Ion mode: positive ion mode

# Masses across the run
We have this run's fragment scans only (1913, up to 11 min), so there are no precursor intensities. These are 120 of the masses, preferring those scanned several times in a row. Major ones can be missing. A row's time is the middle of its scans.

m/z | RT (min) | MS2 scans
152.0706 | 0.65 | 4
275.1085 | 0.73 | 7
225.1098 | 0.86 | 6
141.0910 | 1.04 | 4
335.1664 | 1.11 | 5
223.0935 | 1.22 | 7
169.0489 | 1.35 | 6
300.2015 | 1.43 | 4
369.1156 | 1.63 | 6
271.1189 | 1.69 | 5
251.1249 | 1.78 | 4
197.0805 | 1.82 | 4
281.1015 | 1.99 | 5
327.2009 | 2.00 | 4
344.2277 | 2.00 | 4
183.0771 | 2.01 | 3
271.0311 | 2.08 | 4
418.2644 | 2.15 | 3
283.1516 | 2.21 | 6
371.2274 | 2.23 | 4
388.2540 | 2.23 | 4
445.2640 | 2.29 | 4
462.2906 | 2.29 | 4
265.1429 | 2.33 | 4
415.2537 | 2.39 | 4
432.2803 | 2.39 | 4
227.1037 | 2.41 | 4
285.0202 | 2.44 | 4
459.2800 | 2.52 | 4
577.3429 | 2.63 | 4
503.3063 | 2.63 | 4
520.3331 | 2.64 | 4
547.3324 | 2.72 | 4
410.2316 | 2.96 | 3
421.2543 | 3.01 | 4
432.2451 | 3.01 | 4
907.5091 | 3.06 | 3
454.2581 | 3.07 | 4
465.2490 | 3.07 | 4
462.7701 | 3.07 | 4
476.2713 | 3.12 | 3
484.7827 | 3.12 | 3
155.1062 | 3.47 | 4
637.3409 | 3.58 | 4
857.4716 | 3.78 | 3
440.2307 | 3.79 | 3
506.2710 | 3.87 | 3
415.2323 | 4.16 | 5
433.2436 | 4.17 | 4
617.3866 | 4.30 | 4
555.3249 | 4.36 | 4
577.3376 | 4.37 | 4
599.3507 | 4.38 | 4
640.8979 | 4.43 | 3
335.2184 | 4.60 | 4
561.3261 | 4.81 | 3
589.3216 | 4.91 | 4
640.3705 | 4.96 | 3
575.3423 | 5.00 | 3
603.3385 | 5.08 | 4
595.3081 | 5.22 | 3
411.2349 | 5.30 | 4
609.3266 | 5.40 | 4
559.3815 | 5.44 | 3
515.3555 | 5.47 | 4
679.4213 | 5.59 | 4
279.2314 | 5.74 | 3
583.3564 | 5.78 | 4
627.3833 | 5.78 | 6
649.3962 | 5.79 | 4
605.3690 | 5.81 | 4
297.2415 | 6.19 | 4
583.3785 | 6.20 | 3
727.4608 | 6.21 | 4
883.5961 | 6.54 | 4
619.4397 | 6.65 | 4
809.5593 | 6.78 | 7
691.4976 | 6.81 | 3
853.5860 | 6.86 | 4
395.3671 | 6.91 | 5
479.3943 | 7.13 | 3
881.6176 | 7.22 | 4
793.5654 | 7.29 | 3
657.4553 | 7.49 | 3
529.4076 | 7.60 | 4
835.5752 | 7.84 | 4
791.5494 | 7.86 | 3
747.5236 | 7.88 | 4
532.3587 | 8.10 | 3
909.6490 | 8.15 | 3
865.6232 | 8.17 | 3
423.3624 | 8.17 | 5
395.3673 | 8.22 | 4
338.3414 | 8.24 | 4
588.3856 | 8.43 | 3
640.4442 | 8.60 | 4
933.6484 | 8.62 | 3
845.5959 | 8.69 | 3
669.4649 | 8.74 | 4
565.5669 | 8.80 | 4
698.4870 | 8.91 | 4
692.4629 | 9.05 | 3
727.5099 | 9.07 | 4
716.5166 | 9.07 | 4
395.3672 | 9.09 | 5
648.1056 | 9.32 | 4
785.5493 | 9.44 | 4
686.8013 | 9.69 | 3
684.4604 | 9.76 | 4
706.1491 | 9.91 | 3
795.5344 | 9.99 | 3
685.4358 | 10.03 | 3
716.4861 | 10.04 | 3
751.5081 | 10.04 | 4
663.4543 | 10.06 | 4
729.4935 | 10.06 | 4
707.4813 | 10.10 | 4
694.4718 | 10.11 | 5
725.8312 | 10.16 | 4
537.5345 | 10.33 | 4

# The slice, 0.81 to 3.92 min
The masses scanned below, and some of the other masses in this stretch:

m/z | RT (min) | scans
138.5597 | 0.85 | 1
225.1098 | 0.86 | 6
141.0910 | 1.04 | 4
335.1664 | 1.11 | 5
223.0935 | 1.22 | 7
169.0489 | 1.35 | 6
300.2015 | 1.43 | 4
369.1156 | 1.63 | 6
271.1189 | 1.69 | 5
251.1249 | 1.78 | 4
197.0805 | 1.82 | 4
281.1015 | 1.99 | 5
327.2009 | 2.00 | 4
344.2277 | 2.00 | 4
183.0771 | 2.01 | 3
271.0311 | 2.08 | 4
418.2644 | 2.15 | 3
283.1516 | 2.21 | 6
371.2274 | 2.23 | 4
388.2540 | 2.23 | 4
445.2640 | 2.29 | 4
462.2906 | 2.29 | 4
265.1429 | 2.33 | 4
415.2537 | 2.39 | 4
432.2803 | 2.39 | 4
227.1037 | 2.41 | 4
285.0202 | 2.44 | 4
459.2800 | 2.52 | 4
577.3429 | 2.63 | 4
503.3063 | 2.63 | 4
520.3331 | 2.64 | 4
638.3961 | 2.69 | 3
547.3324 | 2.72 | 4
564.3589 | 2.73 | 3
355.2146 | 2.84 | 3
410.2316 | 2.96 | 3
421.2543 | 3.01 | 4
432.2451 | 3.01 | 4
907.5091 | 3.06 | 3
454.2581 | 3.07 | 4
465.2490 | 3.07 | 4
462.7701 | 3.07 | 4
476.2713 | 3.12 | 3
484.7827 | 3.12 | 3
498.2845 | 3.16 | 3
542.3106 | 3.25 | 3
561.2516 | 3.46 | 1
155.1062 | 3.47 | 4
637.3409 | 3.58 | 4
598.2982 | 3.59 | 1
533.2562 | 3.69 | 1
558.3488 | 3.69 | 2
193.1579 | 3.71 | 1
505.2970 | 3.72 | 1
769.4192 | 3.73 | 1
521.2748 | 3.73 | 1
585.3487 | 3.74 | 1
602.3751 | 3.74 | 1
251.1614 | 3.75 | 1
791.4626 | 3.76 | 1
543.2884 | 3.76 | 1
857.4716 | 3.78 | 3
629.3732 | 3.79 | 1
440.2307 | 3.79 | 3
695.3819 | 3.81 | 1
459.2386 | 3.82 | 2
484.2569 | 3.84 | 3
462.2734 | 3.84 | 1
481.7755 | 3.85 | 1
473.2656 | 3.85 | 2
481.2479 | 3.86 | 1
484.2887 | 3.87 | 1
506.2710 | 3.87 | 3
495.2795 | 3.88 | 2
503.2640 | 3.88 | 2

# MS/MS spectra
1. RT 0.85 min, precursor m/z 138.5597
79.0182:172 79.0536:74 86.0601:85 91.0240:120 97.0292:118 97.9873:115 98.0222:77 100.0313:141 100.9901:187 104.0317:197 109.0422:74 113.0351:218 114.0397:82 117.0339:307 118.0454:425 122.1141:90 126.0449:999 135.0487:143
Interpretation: No formula scored well. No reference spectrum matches.

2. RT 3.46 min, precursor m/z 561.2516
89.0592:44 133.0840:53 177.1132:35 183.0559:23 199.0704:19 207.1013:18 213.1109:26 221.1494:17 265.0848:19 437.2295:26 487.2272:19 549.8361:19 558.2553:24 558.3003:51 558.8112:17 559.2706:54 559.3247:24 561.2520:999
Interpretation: Low-mass fragments fit 89.0592 C4H9O2+. No formula scored well. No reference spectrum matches.

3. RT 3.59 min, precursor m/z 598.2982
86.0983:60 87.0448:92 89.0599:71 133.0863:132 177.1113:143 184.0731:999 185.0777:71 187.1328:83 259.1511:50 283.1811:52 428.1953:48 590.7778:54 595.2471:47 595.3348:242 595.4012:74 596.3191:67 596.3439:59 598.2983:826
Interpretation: Low-mass fragments fit 133.0863 C6H13O3+, 89.0599 C4H9O2+. No formula scored well. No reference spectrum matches.

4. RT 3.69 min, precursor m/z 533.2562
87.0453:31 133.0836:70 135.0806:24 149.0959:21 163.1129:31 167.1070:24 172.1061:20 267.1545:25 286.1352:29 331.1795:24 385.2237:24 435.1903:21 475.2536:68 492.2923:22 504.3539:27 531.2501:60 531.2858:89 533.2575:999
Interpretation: Low-mass fragments fit 167.1070 C10H15O2+, 149.0959 C10H13O+, 135.0806 C9H11O+. No formula scored well. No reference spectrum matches.

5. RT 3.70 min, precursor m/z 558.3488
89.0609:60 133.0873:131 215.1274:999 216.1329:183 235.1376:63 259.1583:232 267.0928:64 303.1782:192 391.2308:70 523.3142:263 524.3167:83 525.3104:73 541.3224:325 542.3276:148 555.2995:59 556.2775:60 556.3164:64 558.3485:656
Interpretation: Mass differences fit NH3 to 541.3224. Best ion formula, uncertain: C25H52NO12+. This ion alone may not settle the call.

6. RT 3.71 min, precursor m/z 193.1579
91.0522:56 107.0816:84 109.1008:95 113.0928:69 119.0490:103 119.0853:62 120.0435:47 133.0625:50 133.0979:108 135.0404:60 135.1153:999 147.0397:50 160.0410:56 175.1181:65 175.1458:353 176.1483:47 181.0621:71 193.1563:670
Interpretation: Low-mass fragments fit 119.0853 C9H11+, 109.1008 C8H13+. No formula scored well. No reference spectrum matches.

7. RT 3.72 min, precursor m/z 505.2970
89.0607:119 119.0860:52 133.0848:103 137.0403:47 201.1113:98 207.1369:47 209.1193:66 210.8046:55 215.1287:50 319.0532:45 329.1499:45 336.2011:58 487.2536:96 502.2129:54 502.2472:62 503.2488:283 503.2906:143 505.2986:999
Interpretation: Low-mass fragments fit 119.0860 C9H11+. No formula scored well. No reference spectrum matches.

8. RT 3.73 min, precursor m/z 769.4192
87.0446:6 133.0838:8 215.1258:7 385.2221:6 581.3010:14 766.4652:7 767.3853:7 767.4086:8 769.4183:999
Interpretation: Likely formula C34H66O17 ([M+Na]+, ion C34H66NaO17+). This ion alone may not settle the call.

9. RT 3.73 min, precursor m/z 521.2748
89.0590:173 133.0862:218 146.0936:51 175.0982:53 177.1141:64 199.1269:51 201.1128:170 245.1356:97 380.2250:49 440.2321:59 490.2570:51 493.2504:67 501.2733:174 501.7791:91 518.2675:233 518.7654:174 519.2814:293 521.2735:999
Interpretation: Best ion formula, uncertain: C29H37N4O5+. The call may need more than this one scan.

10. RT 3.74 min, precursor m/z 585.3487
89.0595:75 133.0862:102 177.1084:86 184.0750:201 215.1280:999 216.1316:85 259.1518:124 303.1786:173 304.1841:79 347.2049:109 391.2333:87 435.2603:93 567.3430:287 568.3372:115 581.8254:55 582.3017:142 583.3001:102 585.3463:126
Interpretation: Best ion formula, uncertain: C27H53O13+. This ion alone may not settle the call.

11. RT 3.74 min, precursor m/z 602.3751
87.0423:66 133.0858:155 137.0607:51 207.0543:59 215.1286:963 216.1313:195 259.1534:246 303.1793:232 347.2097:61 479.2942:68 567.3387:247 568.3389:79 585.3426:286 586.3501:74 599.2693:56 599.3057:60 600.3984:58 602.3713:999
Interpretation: Mass differences fit H2O + NH3 to 567.3387. Best ion formula, uncertain: C27H56NO13+. This scan alone may not settle the call.

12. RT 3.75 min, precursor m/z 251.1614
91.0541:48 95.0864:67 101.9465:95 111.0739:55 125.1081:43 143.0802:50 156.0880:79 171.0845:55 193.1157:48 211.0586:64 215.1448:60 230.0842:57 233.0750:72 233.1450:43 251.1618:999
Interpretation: Best ion formula, uncertain: C13H24NaO3+. This scan alone may not settle the call.

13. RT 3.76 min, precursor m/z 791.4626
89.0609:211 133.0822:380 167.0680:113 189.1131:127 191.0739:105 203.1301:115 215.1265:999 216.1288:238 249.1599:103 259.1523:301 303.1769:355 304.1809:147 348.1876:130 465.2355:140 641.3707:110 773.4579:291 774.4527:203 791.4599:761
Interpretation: No formula scored well. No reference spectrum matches.

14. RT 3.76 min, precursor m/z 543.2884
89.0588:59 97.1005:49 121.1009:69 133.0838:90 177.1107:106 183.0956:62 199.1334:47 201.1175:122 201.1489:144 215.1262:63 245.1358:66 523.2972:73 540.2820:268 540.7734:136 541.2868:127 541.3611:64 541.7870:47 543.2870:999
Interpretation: Low-mass fragments fit 121.1009 C9H13+, 97.1005 C7H13+. No formula scored well. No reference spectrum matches.

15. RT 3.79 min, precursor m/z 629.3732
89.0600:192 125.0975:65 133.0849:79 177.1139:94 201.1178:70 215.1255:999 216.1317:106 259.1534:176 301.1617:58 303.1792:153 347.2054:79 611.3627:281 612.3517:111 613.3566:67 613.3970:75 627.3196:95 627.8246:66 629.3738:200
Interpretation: Mass differences fit H2O to 611.3627. The ion is C29H57O14+. This scan alone may not settle the call.

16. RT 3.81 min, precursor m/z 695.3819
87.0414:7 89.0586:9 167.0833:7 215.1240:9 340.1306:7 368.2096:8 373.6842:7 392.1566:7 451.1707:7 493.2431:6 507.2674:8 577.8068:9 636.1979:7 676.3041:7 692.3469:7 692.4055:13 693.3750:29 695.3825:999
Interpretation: Best ion formula, uncertain: C31H60NaO15+. This ion alone may not settle the call.

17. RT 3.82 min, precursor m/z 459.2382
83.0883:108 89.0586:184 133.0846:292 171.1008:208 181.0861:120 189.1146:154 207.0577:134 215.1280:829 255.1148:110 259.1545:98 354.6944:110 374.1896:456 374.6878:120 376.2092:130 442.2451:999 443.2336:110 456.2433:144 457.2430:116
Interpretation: Best ion formula, uncertain: C26H35O7+. This scan alone may not settle the call.

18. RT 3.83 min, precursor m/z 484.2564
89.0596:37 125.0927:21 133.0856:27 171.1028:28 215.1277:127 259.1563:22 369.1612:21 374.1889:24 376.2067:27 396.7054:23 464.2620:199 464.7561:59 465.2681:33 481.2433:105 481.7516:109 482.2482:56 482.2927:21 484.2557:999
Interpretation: Low-mass fragments fit 133.0856 C6H13O3+, 89.0596 C4H9O2+. No formula scored well. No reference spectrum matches.

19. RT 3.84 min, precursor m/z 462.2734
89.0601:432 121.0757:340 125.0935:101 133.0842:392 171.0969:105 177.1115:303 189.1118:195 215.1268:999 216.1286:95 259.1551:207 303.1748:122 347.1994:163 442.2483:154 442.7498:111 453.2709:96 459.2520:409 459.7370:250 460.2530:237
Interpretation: Low-mass fragments fit 121.0757 C7H9N2+, 89.0601 C4H9O2+. No formula scored well. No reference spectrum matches.

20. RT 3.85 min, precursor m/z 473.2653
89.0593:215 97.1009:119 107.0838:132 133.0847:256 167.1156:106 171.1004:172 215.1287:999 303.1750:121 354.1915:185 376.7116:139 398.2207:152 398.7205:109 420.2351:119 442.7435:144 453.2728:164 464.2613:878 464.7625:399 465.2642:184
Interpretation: Low-mass fragments fit 97.1009 C7H13+, 89.0593 C4H9O2+. No formula scored well. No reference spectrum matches.

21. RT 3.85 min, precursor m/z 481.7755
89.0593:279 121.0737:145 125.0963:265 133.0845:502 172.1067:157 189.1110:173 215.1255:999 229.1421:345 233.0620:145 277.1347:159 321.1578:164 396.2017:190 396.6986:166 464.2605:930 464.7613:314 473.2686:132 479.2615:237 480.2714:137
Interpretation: Low-mass fragments fit 125.0963 C8H13O+, 89.0593 C4H9O2+. No formula scored well. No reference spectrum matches.

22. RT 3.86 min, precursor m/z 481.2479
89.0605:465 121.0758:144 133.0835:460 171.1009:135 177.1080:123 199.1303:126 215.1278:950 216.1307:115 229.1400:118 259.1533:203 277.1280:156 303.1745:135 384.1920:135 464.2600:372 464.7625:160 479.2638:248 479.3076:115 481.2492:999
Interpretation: Low-mass fragments fit 121.0758 C7H9N2+. No formula scored well. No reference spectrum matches.

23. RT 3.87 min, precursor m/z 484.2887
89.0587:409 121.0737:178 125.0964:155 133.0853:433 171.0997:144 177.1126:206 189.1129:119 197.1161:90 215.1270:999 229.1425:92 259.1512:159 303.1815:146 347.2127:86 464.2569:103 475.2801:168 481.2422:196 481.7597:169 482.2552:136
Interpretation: Best ion formula, uncertain: C25H42NO8+. This scan alone may not settle the call.

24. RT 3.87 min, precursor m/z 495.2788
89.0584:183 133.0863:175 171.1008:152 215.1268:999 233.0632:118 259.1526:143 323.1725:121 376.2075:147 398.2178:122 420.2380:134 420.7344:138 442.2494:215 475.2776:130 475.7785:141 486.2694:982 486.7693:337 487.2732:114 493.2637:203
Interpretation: Best ion formula, uncertain: C23H43O11+. This scan alone may not settle the call.

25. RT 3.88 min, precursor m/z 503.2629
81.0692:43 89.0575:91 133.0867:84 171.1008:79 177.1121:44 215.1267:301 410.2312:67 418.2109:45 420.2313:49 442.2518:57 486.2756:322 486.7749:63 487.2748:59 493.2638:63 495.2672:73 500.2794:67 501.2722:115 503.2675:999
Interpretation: Low-mass fragments fit 81.0692 C6H9+. No formula scored well. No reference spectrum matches.

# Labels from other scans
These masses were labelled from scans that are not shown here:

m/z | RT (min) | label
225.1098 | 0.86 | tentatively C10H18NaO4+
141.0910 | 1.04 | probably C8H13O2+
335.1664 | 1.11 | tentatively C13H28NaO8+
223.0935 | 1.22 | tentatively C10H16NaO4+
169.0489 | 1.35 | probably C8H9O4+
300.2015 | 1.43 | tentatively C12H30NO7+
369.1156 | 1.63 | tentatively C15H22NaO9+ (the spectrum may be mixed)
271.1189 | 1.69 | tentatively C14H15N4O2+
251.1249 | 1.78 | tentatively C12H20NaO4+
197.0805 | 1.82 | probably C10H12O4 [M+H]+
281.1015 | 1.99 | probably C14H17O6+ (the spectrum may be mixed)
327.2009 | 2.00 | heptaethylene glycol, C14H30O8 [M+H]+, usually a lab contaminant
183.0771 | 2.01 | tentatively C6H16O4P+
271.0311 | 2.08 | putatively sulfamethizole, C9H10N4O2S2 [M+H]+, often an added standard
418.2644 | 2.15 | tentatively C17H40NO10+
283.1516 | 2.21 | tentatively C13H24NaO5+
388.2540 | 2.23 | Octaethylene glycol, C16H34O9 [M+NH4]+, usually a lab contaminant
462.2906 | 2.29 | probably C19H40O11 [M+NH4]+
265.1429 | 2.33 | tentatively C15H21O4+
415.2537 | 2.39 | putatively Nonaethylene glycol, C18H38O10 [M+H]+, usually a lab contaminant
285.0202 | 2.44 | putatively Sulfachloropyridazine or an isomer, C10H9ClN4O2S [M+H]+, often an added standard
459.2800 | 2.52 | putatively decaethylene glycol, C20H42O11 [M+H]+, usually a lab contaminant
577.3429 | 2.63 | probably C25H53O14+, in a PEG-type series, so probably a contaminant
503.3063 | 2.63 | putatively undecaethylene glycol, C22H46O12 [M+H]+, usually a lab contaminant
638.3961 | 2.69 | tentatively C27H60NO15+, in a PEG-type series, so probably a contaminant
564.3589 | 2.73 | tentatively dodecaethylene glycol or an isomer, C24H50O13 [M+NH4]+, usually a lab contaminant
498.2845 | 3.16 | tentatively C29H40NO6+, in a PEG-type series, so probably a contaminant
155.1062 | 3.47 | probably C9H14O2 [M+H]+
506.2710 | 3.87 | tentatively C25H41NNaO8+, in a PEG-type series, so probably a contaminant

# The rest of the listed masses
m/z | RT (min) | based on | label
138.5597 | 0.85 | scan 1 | unassigned
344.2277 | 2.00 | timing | probably [M+NH4]+ of the molecule that gives 327.2009 (heptaethylene glycol), usually a lab contaminant
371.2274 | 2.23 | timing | probably [M+H]+ of the molecule that gives 388.2540 (Octaethylene glycol), usually a lab contaminant
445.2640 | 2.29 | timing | probably [M+H]+ of the molecule that gives 462.2906 (C19H40O11)
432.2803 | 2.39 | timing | probably [M+NH4]+ of the molecule that gives 415.2537 (putatively Nonaethylene glycol), usually a lab contaminant
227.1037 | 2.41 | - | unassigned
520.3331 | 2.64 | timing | probably [M+NH4]+ of the molecule that gives 503.3063 (putatively undecaethylene glycol), usually a lab contaminant
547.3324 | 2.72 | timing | probably [M+H]+ of the molecule that gives 564.3589 (tentatively dodecaethylene glycol or an isomer), usually a lab contaminant
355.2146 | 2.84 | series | probably a PEG-type polymer or detergent, in a series with steps of C2H4O
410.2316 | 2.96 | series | probably a PEG-type polymer or detergent, in a series with steps of C2H4O
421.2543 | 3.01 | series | probably a PEG-type polymer or detergent, in a series with steps of C2H4O
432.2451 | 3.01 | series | probably a PEG-type polymer or detergent, in a series with steps of C2H4O
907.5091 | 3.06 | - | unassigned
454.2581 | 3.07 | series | probably a PEG-type polymer or detergent, in a series with steps of C2H4O
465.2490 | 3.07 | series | probably a PEG-type polymer or detergent, in a series with steps of C2H4O
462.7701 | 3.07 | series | probably a PEG-type polymer or detergent, in a series with steps of C2H4O
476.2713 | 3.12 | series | probably a PEG-type polymer or detergent, in a series with steps of C2H4O
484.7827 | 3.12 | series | probably a PEG-type polymer or detergent, in a series with steps of C2H4O
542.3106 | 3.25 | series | probably a PEG-type polymer or detergent, in a series with steps of C2H4O
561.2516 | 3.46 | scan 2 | unassigned
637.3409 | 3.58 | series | probably a PEG-type polymer or detergent, in a series with steps of C2H4O
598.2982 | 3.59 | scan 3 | unassigned
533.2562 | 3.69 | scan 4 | unassigned
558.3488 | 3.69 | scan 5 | tentatively C25H52NO12+, in a PEG-type series, so probably a contaminant
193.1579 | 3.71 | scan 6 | unassigned
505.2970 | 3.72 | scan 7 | unassigned
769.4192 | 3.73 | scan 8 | probably C34H66O17 [M+Na]+, in a PEG-type series, so probably a contaminant
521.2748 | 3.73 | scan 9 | tentatively C29H37N4O5+
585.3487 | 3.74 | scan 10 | tentatively C27H53O13+, in a PEG-type series, so probably a contaminant
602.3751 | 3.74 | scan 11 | tentatively C27H56NO13+, in a PEG-type series, so probably a contaminant
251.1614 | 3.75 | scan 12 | tentatively C13H24NaO3+
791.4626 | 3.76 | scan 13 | unassigned
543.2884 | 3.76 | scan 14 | unassigned
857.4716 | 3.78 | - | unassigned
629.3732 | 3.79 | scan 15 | probably C29H57O14+, in a PEG-type series, so probably a contaminant
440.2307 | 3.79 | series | probably a PEG-type polymer or detergent, in a series with steps of C2H4O
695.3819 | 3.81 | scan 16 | tentatively C31H60NaO15+
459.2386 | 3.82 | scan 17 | tentatively C26H35O7+
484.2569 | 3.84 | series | probably a PEG-type polymer or detergent, in a series with steps of C2H4O
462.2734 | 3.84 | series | probably a PEG-type polymer or detergent, in a series with steps of C2H4O
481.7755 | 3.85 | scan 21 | unassigned
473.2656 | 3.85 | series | probably a PEG-type polymer or detergent, in a series with steps of C2H4O
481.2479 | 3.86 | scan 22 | unassigned
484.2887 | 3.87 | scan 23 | tentatively C25H42NO8+, in a PEG-type series, so probably a contaminant
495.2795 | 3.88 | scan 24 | tentatively C23H43O11+, in a PEG-type series, so probably a contaminant
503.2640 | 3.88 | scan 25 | unassigned

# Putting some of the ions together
- At 2.00 min, 2 masses probably come from one molecule, heptaethylene glycol (C14H30O8), usually a lab contaminant: 327.2009 [M+H]+ and 344.2277 [M+NH4]+.
- At 2.23 min, 2 masses probably come from one molecule, Octaethylene glycol (C16H34O9), usually a lab contaminant: 388.2540 [M+NH4]+ and 371.2274 [M+H]+.
- At 2.29 min, 2 masses probably come from one molecule, C19H40O11: 462.2906 [M+NH4]+ and 445.2640 [M+H]+.
- At 2.39 min, 2 masses probably come from one molecule, putatively Nonaethylene glycol (C18H38O10), usually a lab contaminant: 415.2537 [M+H]+ and 432.2803 [M+NH4]+.
- At 2.63 min, 2 masses probably come from one molecule, putatively undecaethylene glycol (C22H46O12), usually a lab contaminant: 503.3063 [M+H]+ and 520.3331 [M+NH4]+.
- At 2.73 min, 2 masses probably come from one molecule, tentatively dodecaethylene glycol or an isomer (C24H50O13), usually a lab contaminant: 564.3589 [M+NH4]+ and 547.3324 [M+H]+.